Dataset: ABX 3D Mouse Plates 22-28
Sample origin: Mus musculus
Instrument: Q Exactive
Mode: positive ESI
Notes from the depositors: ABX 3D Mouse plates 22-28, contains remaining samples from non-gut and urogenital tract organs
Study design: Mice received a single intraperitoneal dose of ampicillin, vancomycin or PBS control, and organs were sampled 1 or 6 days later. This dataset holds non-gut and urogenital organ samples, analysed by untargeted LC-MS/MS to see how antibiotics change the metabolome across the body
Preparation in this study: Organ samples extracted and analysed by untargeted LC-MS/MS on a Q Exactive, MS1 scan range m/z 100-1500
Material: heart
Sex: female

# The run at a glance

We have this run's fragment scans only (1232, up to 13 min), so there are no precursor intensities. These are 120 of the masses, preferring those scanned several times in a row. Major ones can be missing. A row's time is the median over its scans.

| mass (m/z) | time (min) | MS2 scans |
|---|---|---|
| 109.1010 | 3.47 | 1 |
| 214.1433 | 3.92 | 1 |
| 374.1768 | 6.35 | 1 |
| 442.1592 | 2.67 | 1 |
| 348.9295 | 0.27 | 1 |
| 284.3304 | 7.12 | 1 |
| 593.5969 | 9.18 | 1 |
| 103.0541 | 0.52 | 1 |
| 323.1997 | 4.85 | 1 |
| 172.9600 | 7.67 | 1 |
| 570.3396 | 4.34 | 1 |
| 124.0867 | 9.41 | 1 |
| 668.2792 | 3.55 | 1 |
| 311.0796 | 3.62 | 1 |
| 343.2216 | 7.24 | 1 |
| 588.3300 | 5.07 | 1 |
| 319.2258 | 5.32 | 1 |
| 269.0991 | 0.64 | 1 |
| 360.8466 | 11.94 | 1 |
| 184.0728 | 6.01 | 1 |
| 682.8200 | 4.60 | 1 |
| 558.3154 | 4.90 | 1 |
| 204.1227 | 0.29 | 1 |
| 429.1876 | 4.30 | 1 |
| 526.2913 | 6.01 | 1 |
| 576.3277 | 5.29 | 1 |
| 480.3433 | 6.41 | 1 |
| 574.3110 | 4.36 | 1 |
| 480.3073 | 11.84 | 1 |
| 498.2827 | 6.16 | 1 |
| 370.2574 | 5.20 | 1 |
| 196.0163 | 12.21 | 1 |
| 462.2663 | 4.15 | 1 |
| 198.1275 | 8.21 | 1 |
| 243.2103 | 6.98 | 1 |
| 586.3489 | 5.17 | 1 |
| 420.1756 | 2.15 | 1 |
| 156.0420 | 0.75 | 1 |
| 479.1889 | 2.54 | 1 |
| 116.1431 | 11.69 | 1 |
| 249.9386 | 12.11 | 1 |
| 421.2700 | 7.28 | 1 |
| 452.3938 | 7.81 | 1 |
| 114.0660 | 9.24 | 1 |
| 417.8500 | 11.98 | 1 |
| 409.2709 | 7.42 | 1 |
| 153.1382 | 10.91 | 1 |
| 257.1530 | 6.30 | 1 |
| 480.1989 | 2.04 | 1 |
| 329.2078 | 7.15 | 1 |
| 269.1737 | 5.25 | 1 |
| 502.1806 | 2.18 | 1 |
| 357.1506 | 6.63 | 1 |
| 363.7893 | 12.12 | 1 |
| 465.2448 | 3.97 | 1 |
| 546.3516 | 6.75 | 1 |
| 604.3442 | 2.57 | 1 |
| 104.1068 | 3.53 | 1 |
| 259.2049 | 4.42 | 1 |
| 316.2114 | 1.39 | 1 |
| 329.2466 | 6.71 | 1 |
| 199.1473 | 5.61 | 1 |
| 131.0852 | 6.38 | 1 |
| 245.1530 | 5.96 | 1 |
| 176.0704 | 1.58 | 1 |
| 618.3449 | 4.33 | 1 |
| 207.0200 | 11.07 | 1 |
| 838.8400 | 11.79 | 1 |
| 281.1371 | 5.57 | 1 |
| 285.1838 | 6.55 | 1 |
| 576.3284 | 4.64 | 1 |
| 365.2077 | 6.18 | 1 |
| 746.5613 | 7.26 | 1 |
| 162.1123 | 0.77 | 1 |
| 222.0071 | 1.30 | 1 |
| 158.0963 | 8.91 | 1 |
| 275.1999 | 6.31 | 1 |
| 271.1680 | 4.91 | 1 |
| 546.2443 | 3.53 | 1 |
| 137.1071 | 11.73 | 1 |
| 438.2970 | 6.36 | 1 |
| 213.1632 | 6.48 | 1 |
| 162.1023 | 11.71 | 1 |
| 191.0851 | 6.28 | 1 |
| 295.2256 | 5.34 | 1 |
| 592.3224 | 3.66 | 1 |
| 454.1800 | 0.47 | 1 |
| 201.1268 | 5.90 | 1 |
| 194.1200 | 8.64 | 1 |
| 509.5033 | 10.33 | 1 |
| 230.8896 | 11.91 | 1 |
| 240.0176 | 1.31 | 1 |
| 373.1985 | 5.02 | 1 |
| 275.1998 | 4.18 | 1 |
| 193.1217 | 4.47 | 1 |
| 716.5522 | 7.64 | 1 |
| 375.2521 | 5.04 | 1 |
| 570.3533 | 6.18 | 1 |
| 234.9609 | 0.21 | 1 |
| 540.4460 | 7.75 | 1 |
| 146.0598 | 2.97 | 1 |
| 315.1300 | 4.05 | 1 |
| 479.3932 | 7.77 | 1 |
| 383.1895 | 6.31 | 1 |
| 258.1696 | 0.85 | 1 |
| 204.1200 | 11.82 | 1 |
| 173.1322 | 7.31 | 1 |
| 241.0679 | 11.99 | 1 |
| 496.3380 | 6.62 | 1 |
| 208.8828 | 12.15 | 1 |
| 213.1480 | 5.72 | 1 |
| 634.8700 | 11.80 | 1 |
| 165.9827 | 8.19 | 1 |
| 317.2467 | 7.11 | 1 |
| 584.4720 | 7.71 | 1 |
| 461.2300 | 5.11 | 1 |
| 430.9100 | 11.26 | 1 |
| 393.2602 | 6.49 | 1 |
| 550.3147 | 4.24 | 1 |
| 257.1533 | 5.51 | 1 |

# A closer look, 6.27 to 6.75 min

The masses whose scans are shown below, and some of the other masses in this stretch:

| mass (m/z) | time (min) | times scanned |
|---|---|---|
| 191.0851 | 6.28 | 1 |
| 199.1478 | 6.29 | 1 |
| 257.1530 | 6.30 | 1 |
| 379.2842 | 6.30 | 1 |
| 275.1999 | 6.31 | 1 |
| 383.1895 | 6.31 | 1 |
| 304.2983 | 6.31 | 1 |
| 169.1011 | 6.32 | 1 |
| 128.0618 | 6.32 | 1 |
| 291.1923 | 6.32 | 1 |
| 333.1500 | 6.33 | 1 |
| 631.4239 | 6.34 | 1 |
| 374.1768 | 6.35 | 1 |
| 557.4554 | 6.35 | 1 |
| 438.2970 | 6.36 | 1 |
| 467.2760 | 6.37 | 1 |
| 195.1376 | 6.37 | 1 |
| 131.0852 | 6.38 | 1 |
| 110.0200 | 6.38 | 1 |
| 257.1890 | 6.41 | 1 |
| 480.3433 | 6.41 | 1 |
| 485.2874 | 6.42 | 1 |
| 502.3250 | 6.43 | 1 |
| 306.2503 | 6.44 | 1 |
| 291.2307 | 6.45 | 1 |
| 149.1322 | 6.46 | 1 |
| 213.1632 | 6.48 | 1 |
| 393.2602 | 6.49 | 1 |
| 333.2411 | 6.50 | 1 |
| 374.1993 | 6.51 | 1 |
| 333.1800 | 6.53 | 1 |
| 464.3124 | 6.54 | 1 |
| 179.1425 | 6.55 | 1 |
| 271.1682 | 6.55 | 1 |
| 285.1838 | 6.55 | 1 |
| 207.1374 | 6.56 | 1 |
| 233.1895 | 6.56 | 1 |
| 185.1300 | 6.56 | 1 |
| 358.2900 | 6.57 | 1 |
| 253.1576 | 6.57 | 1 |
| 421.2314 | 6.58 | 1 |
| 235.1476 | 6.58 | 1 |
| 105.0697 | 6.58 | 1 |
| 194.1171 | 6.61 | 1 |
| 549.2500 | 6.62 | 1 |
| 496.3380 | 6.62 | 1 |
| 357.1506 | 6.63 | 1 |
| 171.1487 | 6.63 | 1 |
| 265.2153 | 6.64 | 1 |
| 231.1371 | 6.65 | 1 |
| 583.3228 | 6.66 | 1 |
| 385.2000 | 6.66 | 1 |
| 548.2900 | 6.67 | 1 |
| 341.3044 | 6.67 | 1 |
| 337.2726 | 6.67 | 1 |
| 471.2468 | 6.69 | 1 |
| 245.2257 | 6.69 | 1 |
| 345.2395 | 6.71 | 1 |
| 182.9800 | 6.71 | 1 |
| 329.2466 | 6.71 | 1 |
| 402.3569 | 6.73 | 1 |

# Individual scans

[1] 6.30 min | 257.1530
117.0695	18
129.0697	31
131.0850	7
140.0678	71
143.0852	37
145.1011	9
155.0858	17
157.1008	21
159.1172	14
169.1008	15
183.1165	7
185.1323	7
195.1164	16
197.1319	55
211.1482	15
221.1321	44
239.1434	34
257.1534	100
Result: The ion is C17H21O2+. Estimated probability 1.00.
Peak formulas, by exact mass:
  117.0695 C9H9+
  129.0697 C10H9+
  131.0850 C10H11+
  143.0852 C11H11+
  145.1011 C11H13+
  155.0858 C12H11+
  157.1008 C12H13+
  159.1172 C12H15+
  169.1008 C13H13+
  183.1165 C14H15+
  185.1323 C14H17+
  195.1164 C15H15+
  197.1319 C15H17+
  211.1482 C16H19+
  221.1321 C17H17+
  239.1434 C17H19O+
  257.1534 C17H21O2+ precursor

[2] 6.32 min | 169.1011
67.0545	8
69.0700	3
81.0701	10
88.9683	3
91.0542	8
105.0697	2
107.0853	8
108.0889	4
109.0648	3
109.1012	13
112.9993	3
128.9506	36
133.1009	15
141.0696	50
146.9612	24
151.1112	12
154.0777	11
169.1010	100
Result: Tentative composition C13H13+. May be an in-source fragment.

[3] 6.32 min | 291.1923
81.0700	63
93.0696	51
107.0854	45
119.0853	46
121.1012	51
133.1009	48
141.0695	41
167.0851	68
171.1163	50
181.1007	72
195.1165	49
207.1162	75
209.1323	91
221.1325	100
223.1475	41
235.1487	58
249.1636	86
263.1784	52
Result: Small ions: 121.1012 C9H13+, 107.0854 C8H11+, 93.0696 C7H9+, 81.0700 C6H9+.

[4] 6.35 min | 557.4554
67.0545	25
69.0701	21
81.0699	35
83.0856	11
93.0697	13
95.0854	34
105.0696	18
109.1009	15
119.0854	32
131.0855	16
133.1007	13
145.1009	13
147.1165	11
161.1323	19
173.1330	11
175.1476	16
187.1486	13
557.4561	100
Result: The ion is C36H61O4+. Estimated probability 1.00. Likely class: Fatty Acyls.
Peak formulas, by exact mass:
  67.0545 C5H7+
  69.0701 C5H9+
  81.0699 C6H9+
  83.0856 C6H11+
  93.0697 C7H9+
  95.0854 C7H11+
  105.0696 C8H9+
  109.1009 C8H13+
  119.0854 C9H11+
  131.0855 C10H11+
  133.1007 C10H13+
  145.1009 C11H13+
  147.1165 C11H15+
  161.1323 C12H17+
  173.1330 C13H17+
  175.1476 C13H19+
  187.1486 C14H19+
  557.4561 C36H61O4+ precursor

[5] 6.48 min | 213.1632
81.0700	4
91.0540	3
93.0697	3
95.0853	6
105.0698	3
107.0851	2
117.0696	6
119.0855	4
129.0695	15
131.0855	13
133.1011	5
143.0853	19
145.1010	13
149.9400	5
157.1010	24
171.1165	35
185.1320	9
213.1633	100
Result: The ion is C16H21+. Estimated probability 1.00.
Peak formulas, by exact mass:
  81.0700 C6H9+
  91.0540 C7H7+
  93.0697 C7H9+
  95.0853 C7H11+
  105.0698 C8H9+
  107.0851 C8H11+
  117.0696 C9H9+
  119.0855 C9H11+
  129.0695 C10H9+
  131.0855 C10H11+
  133.1011 C10H13+
  143.0853 C11H11+
  145.1010 C11H13+
  157.1010 C12H13+
  171.1165 C13H15+
  185.1320 C14H17+
  213.1633 C16H21+ precursor

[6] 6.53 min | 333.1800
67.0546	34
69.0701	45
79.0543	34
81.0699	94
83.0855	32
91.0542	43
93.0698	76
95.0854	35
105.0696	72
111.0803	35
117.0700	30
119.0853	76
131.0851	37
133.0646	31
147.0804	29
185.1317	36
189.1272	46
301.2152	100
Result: Small ions: 131.0851 C10H11+, 119.0853 C9H11+, 117.0700 C9H9+, 111.0803 C7H11O+, 105.0696 C8H9+, 95.0854 C7H11+, 93.0698 C7H9+, 91.0542 C7H7+, 83.0855 C6H11+, 81.0699 C6H9+, 79.0543 C6H7+, 69.0701 C5H9+, 67.0546 C5H7+. Commonly read as 91.0542 (benzyl or tropylium), though other structures fit.

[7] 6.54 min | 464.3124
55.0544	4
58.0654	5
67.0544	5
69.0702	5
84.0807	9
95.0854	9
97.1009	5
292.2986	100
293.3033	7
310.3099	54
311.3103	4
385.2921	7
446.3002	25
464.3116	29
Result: Ion C23H47NO6P+, likely [M+H]+ of C23H46NO6P; structure open. Estimated probability 0.96. Likely class: Glycerophospholipids.
Peak formulas, by exact mass:
  58.0654 C3H8N+
  67.0544 C5H7+
  69.0702 C5H9+
  84.0807 C5H10N+
  95.0854 C7H11+
  97.1009 C7H13+
  292.2986 C20H38N+
  310.3099 C20H40NO+
  464.3116 C23H47NO6P+ precursor
Chance of each structure for C23H46NO6P [M+H]+:
  CCCCCC=CCC=CCCCCCCCCNCCOP(=O)(O)OCC(O)CO (in silico), p=0.13
  not listed, p=0.87

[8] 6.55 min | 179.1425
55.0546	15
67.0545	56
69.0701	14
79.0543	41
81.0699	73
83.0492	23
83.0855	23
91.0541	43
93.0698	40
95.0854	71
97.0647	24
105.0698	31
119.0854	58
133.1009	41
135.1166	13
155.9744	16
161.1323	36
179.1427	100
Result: The ion is C12H19O+. Estimated probability 1.00.
Peak formulas, by exact mass:
  55.0546 C4H7+
  67.0545 C5H7+
  69.0701 C5H9+
  79.0543 C6H7+
  81.0699 C6H9+
  83.0492 C5H7O+
  83.0855 C6H11+
  91.0541 C7H7+
  93.0698 C7H9+
  95.0854 C7H11+
  97.0647 C6H9O+
  105.0698 C8H9+
  119.0854 C9H11+
  133.1009 C10H13+
  135.1166 C10H15+
  161.1323 C12H17+
  179.1427 C12H19O+ precursor

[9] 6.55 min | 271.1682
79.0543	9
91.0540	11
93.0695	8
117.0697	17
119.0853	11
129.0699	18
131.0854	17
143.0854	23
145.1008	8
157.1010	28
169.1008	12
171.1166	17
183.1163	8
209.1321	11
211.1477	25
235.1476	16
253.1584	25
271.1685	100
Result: The ion is C18H23O2+. Estimated probability 1.00.
Peak formulas, by exact mass:
  79.0543 C6H7+
  91.0540 C7H7+
  93.0695 C7H9+
  117.0697 C9H9+
  119.0853 C9H11+
  129.0699 C10H9+
  131.0854 C10H11+
  143.0854 C11H11+
  145.1008 C11H13+
  157.1010 C12H13+
  169.1008 C13H13+
  171.1166 C13H15+
  183.1163 C14H15+
  209.1321 C16H17+
  211.1477 C16H19+
  235.1476 C18H19+
  253.1584 C18H21O+
  271.1685 C18H23O2+ precursor

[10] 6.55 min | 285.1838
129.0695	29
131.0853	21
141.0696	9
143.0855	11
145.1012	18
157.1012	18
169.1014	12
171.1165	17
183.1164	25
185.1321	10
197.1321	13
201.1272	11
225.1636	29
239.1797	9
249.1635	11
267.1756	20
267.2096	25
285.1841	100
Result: The ion is C19H25O2+. Estimated probability 1.00.
Peak formulas, by exact mass:
  129.0695 C10H9+
  131.0853 C10H11+
  141.0696 C11H9+
  143.0855 C11H11+
  145.1012 C11H13+
  157.1012 C12H13+
  169.1014 C13H13+
  171.1165 C13H15+
  183.1164 C14H15+
  185.1321 C14H17+
  197.1321 C15H17+
  201.1272 C14H17O+
  225.1636 C17H21+
  239.1797 C18H23+
  249.1635 C19H21+
  285.1841 C19H25O2+ precursor

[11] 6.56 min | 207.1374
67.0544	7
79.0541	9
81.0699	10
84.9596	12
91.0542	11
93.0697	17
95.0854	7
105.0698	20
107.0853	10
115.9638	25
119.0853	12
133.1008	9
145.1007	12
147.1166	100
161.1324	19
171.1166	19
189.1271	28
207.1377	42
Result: The ion is C13H19O2+. Estimated probability 1.00.
Peak formulas, by exact mass:
  67.0544 C5H7+
  79.0541 C6H7+
  81.0699 C6H9+
  91.0542 C7H7+
  93.0697 C7H9+
  95.0854 C7H11+
  105.0698 C8H9+
  107.0853 C8H11+
  119.0853 C9H11+
  133.1008 C10H13+
  145.1007 C11H13+
  147.1166 C11H15+
  161.1324 C12H17+
  171.1166 C13H15+
  189.1271 C13H17O+
  207.1377 C13H19O2+ precursor

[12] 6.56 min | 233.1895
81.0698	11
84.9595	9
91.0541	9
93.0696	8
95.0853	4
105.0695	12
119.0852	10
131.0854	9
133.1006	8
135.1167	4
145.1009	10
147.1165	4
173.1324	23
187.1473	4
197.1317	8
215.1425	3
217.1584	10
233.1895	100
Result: The ion is C16H25O+. Estimated probability 1.00.
Peak formulas, by exact mass:
  81.0698 C6H9+
  91.0541 C7H7+
  93.0696 C7H9+
  95.0853 C7H11+
  105.0695 C8H9+
  119.0852 C9H11+
  131.0854 C10H11+
  133.1006 C10H13+
  135.1167 C10H15+
  145.1009 C11H13+
  147.1165 C11H15+
  173.1324 C13H17+
  187.1473 C14H19+
  217.1584 C15H21O+
  233.1895 C16H25O+ precursor

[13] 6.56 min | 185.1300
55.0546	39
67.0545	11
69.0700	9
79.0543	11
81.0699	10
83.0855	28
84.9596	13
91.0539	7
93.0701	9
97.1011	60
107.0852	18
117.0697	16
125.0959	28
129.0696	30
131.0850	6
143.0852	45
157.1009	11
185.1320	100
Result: The ion is C14H17+. Estimated probability 0.91.
Peak formulas, by exact mass:
  55.0546 C4H7+
  67.0545 C5H7+
  69.0700 C5H9+
  79.0543 C6H7+
  81.0699 C6H9+
  83.0855 C6H11+
  91.0539 C7H7+
  93.0701 C7H9+
  97.1011 C7H13+
  107.0852 C8H11+
  117.0697 C9H9+
  129.0696 C10H9+
  131.0850 C10H11+
  143.0852 C11H11+
  157.1009 C12H13+
  185.1320 C14H17+ precursor

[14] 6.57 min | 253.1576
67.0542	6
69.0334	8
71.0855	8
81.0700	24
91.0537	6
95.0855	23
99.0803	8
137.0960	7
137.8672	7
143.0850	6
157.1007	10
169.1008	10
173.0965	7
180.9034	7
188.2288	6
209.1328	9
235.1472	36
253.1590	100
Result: Tentative composition C18H21O+. Estimated probability 0.83.
Peak formulas, by exact mass:
  67.0542 C5H7+
  69.0334 C4H5O+
  71.0855 C5H11+
  81.0700 C6H9+
  91.0537 C7H7+
  95.0855 C7H11+
  99.0803 C6H11O+
  137.0960 C9H13O+
  143.0850 C11H11+
  157.1007 C12H13+
  169.1008 C13H13+
  173.0965 C12H13O+
  209.1328 C16H17+
  235.1472 C18H19+
  253.1590 C18H21O+ precursor

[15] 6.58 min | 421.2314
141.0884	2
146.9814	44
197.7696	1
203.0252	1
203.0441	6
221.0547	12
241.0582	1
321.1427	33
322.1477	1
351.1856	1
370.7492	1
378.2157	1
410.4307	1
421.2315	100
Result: Ion C18H39NaO7P+, likely [M+Na]+ of C18H39O7P; structure open. Estimated probability 1.00. Likely class: Organic phosphoric acids and derivatives.
Peak formulas, by exact mass:
  141.0884 C6H14NaO2+
  146.9814 C2H5NaO4P+
  203.0441 C6H13NaO4P+
  221.0547 C6H15NaO5P+
  321.1427 C12H27NaO6P+
  421.2315 C18H39NaO7P+ precursor
Chance of each structure for C18H39O7P [M+Na]+:
  Tri(butoxyethyl)phosphate, CCCCOCCOP(=O)(OCCOCCCC)OCCOCCCC, p=0.17
  not listed, p=0.83

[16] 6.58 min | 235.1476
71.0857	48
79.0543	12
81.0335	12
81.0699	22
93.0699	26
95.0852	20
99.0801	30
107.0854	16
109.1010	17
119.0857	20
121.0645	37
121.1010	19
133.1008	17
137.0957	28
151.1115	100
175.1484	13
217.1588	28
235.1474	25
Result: Tentative composition C18H19+. May be an in-source fragment.

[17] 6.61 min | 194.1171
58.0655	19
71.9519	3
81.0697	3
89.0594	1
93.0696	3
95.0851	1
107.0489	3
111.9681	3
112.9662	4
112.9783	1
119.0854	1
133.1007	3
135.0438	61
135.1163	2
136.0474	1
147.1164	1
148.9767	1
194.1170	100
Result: The ion is C11H16NO2+. Estimated probability 1.00.
Peak formulas, by exact mass:
  58.0655 C3H8N+
  81.0697 C6H9+
  93.0696 C7H9+
  107.0489 C7H7O+
  133.1007 C10H13+
  135.0438 C8H7O2+
  135.1163 C10H15+
  194.1170 C11H16NO2+ precursor

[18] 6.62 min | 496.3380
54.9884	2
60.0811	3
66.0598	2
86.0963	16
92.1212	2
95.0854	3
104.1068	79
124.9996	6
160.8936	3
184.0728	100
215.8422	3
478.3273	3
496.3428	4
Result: LPC 16:0, C24H50NO7P, [M+H]+; lysophosphatidylcholine by its class-specific fragments.
Peak formulas, by exact mass:
  86.0963 C5H12N+
  104.1068 C5H14NO+
  124.9996 C2H6O4P+
  184.0728 C5H15NO4P+
  496.3428 C24H51NO7P+ precursor

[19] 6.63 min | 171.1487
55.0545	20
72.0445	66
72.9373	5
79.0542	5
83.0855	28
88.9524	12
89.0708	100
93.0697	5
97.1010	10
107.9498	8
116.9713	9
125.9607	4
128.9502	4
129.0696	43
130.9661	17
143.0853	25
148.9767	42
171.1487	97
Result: Ion C9H19N2O+, likely [M+H]+ of C9H18N2O; structure open. Estimated probability 0.93.
Peak formulas, by exact mass:
  55.0545 C4H7+
  72.0445 C3H6NO+
  79.0542 C6H7+
  83.0855 C6H11+
  89.0708 C3H9N2O+
  93.0697 C7H9+
  97.1010 C7H13+
  171.1487 C9H19N2O+ precursor
Chance of each structure for C9H18N2O [M+H]+:
  3-Cyclohexyl-1,1-dimethylurea, CN(C)C(=O)NC1CCCCC1, p=0.26
  not listed, p=0.74

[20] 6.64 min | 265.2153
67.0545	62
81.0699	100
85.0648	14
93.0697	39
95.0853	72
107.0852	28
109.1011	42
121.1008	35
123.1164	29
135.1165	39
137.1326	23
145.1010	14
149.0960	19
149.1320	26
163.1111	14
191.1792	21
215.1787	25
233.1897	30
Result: The ion is C17H29O2+. Estimated probability 1.00. Likely class: Fatty Acyls.
Peak formulas, by exact mass:
  67.0545 C5H7+
  81.0699 C6H9+
  85.0648 C5H9O+
  93.0697 C7H9+
  95.0853 C7H11+
  107.0852 C8H11+
  109.1011 C8H13+
  121.1008 C9H13+
  123.1164 C9H15+
  135.1165 C10H15+
  137.1326 C10H17+
  145.1010 C11H13+
  149.0960 C10H13O+
  149.1320 C11H17+
  163.1111 C11H15O+
  191.1792 C14H23+
  215.1787 C16H23+
  233.1897 C16H25O+

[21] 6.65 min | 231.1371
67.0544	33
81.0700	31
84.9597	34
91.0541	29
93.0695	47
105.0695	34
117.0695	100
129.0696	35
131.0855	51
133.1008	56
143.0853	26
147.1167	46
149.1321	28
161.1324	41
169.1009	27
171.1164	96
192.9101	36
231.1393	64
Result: The ion is C15H19O2+. Estimated probability 1.00.
Peak formulas, by exact mass:
  67.0544 C5H7+
  81.0700 C6H9+
  91.0541 C7H7+
  93.0695 C7H9+
  105.0695 C8H9+
  117.0695 C9H9+
  129.0696 C10H9+
  131.0855 C10H11+
  133.1008 C10H13+
  143.0853 C11H11+
  147.1167 C11H15+
  149.1321 C11H17+
  161.1324 C12H17+
  169.1009 C13H13+
  171.1164 C13H15+
  231.1393 C15H19O2+ precursor

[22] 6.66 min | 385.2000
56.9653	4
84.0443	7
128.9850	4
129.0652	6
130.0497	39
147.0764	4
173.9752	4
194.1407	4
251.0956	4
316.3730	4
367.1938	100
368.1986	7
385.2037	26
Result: Small ions: 130.0497 C5H8NO3+, 129.0652 C5H9N2O2+, 84.0443 C4H6NO+.

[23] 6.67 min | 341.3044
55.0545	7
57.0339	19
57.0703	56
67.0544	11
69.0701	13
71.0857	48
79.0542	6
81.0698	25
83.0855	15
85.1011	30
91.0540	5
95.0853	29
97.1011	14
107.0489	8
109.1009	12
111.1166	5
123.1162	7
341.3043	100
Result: The ion is C21H41O3+. Estimated probability 1.00. Likely class: Glycerolipids. May be an in-source fragment.
Peak formulas, by exact mass:
  55.0545 C4H7+
  57.0339 C3H5O+
  57.0703 C4H9+
  67.0544 C5H7+
  69.0701 C5H9+
  71.0857 C5H11+
  79.0542 C6H7+
  81.0698 C6H9+
  83.0855 C6H11+
  85.1011 C6H13+
  91.0540 C7H7+
  95.0853 C7H11+
  97.1011 C7H13+
  107.0489 C7H7O+
  109.1009 C8H13+
  111.1166 C8H15+
  123.1162 C9H15+
  341.3043 C21H41O3+ precursor

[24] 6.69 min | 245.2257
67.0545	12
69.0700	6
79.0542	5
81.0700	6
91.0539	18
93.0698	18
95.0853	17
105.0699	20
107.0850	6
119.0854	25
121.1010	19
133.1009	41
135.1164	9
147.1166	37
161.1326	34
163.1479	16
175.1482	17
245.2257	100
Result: The ion is C18H29+. Estimated probability 1.00.
Peak formulas, by exact mass:
  67.0545 C5H7+
  69.0700 C5H9+
  79.0542 C6H7+
  81.0700 C6H9+
  91.0539 C7H7+
  93.0698 C7H9+
  95.0853 C7H11+
  105.0699 C8H9+
  107.0850 C8H11+
  119.0854 C9H11+
  121.1010 C9H13+
  133.1009 C10H13+
  135.1164 C10H15+
  147.1166 C11H15+
  161.1326 C12H17+
  163.1479 C12H19+
  175.1482 C13H19+
  245.2257 C18H29+ precursor

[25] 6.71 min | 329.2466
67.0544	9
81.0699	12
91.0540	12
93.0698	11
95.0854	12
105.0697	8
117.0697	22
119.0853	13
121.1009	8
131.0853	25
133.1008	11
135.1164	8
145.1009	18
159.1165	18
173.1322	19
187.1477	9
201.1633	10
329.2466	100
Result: The ion is C22H33O2+. Estimated probability 1.00.
Peak formulas, by exact mass:
  67.0544 C5H7+
  81.0699 C6H9+
  91.0540 C7H7+
  93.0698 C7H9+
  95.0854 C7H11+
  105.0697 C8H9+
  117.0697 C9H9+
  119.0853 C9H11+
  121.1009 C9H13+
  131.0853 C10H11+
  133.1008 C10H13+
  135.1164 C10H15+
  145.1009 C11H13+
  159.1165 C12H15+
  173.1322 C13H17+
  187.1477 C14H19+
  201.1633 C15H21+
  329.2466 C22H33O2+ precursor

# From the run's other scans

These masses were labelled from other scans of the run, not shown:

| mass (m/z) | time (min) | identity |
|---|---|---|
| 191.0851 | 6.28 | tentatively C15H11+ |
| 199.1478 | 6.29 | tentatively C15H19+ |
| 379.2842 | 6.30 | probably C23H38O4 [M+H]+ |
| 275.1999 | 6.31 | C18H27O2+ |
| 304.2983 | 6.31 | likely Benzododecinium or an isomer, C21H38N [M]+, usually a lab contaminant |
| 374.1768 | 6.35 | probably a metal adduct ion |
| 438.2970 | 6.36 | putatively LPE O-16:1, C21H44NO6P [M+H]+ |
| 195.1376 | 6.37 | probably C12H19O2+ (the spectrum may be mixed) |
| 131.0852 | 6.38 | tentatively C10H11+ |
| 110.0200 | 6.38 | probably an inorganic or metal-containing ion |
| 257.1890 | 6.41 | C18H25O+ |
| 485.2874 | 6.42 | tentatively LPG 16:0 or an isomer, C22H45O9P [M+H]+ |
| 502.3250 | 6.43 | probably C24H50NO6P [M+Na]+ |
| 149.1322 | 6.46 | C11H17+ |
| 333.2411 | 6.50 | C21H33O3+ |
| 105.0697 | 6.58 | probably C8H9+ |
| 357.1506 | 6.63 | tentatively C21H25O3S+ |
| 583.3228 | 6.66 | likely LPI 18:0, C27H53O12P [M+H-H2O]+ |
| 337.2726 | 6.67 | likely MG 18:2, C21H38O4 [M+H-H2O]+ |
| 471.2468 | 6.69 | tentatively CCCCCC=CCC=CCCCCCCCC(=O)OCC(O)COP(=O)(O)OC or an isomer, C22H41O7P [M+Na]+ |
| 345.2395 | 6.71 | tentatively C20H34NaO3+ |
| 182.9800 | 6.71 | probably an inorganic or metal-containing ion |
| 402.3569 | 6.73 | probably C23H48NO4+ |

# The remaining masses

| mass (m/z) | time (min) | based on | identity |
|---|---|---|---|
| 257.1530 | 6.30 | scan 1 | C17H21O2+ |
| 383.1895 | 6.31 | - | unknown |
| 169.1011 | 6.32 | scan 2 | tentatively C13H13+ |
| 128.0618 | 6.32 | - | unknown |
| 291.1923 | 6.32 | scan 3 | unknown |
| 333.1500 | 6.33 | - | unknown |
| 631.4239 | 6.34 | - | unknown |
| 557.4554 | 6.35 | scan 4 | C36H61O4+ |
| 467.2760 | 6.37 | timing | probably [M+H-H2O]+ of the molecule that gives 485.2874 (tentatively LPG 16:0 or an isomer) |
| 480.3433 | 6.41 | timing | probably [M+H]+ of the molecule that gives 502.3250 (C24H50NO6P) |
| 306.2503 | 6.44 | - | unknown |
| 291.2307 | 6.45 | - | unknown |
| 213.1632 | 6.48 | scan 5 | C16H21+ |
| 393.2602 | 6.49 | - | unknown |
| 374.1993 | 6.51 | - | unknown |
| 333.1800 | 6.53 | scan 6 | unknown |
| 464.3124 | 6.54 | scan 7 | probably C23H46NO6P [M+H]+ |
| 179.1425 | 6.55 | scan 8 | C12H19O+ |
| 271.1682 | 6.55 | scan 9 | C18H23O2+ |
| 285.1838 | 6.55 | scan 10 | C19H25O2+ |
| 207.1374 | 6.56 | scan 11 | C13H19O2+ |
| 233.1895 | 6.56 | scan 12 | C16H25O+ |
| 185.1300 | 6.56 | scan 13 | C14H17+ |
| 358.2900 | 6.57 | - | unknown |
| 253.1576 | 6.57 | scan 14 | tentatively C18H21O+ |
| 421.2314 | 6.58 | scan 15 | probably C18H39O7P [M+Na]+ |
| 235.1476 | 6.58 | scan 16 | tentatively C18H19+ |
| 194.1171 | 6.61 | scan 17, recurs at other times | C11H16NO2+ (perhaps background, or a peak's tail) |
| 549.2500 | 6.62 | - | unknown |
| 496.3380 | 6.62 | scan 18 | LPC 16:0, C24H50NO7P [M+H]+ |
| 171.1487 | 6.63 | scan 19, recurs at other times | probably C9H18N2O [M+H]+ (perhaps background, or a peak's tail) |
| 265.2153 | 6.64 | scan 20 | C17H29O2+ |
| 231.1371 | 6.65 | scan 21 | C15H19O2+ |
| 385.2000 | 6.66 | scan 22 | unknown |
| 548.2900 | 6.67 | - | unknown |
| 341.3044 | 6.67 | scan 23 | C21H41O3+ |
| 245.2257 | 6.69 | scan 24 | C18H29+ |
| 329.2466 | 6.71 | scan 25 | C22H33O2+ |

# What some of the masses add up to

- At 6.42 min, 2 masses probably come from one molecule, tentatively LPG 16:0 or an isomer (C22H45O9P): 485.2874 [M+H]+ and 467.2760 [M+H-H2O]+.
- At 6.43 min, 2 masses probably come from one molecule, C24H50NO6P: 502.3250 [M+Na]+ and 480.3433 [M+H]+.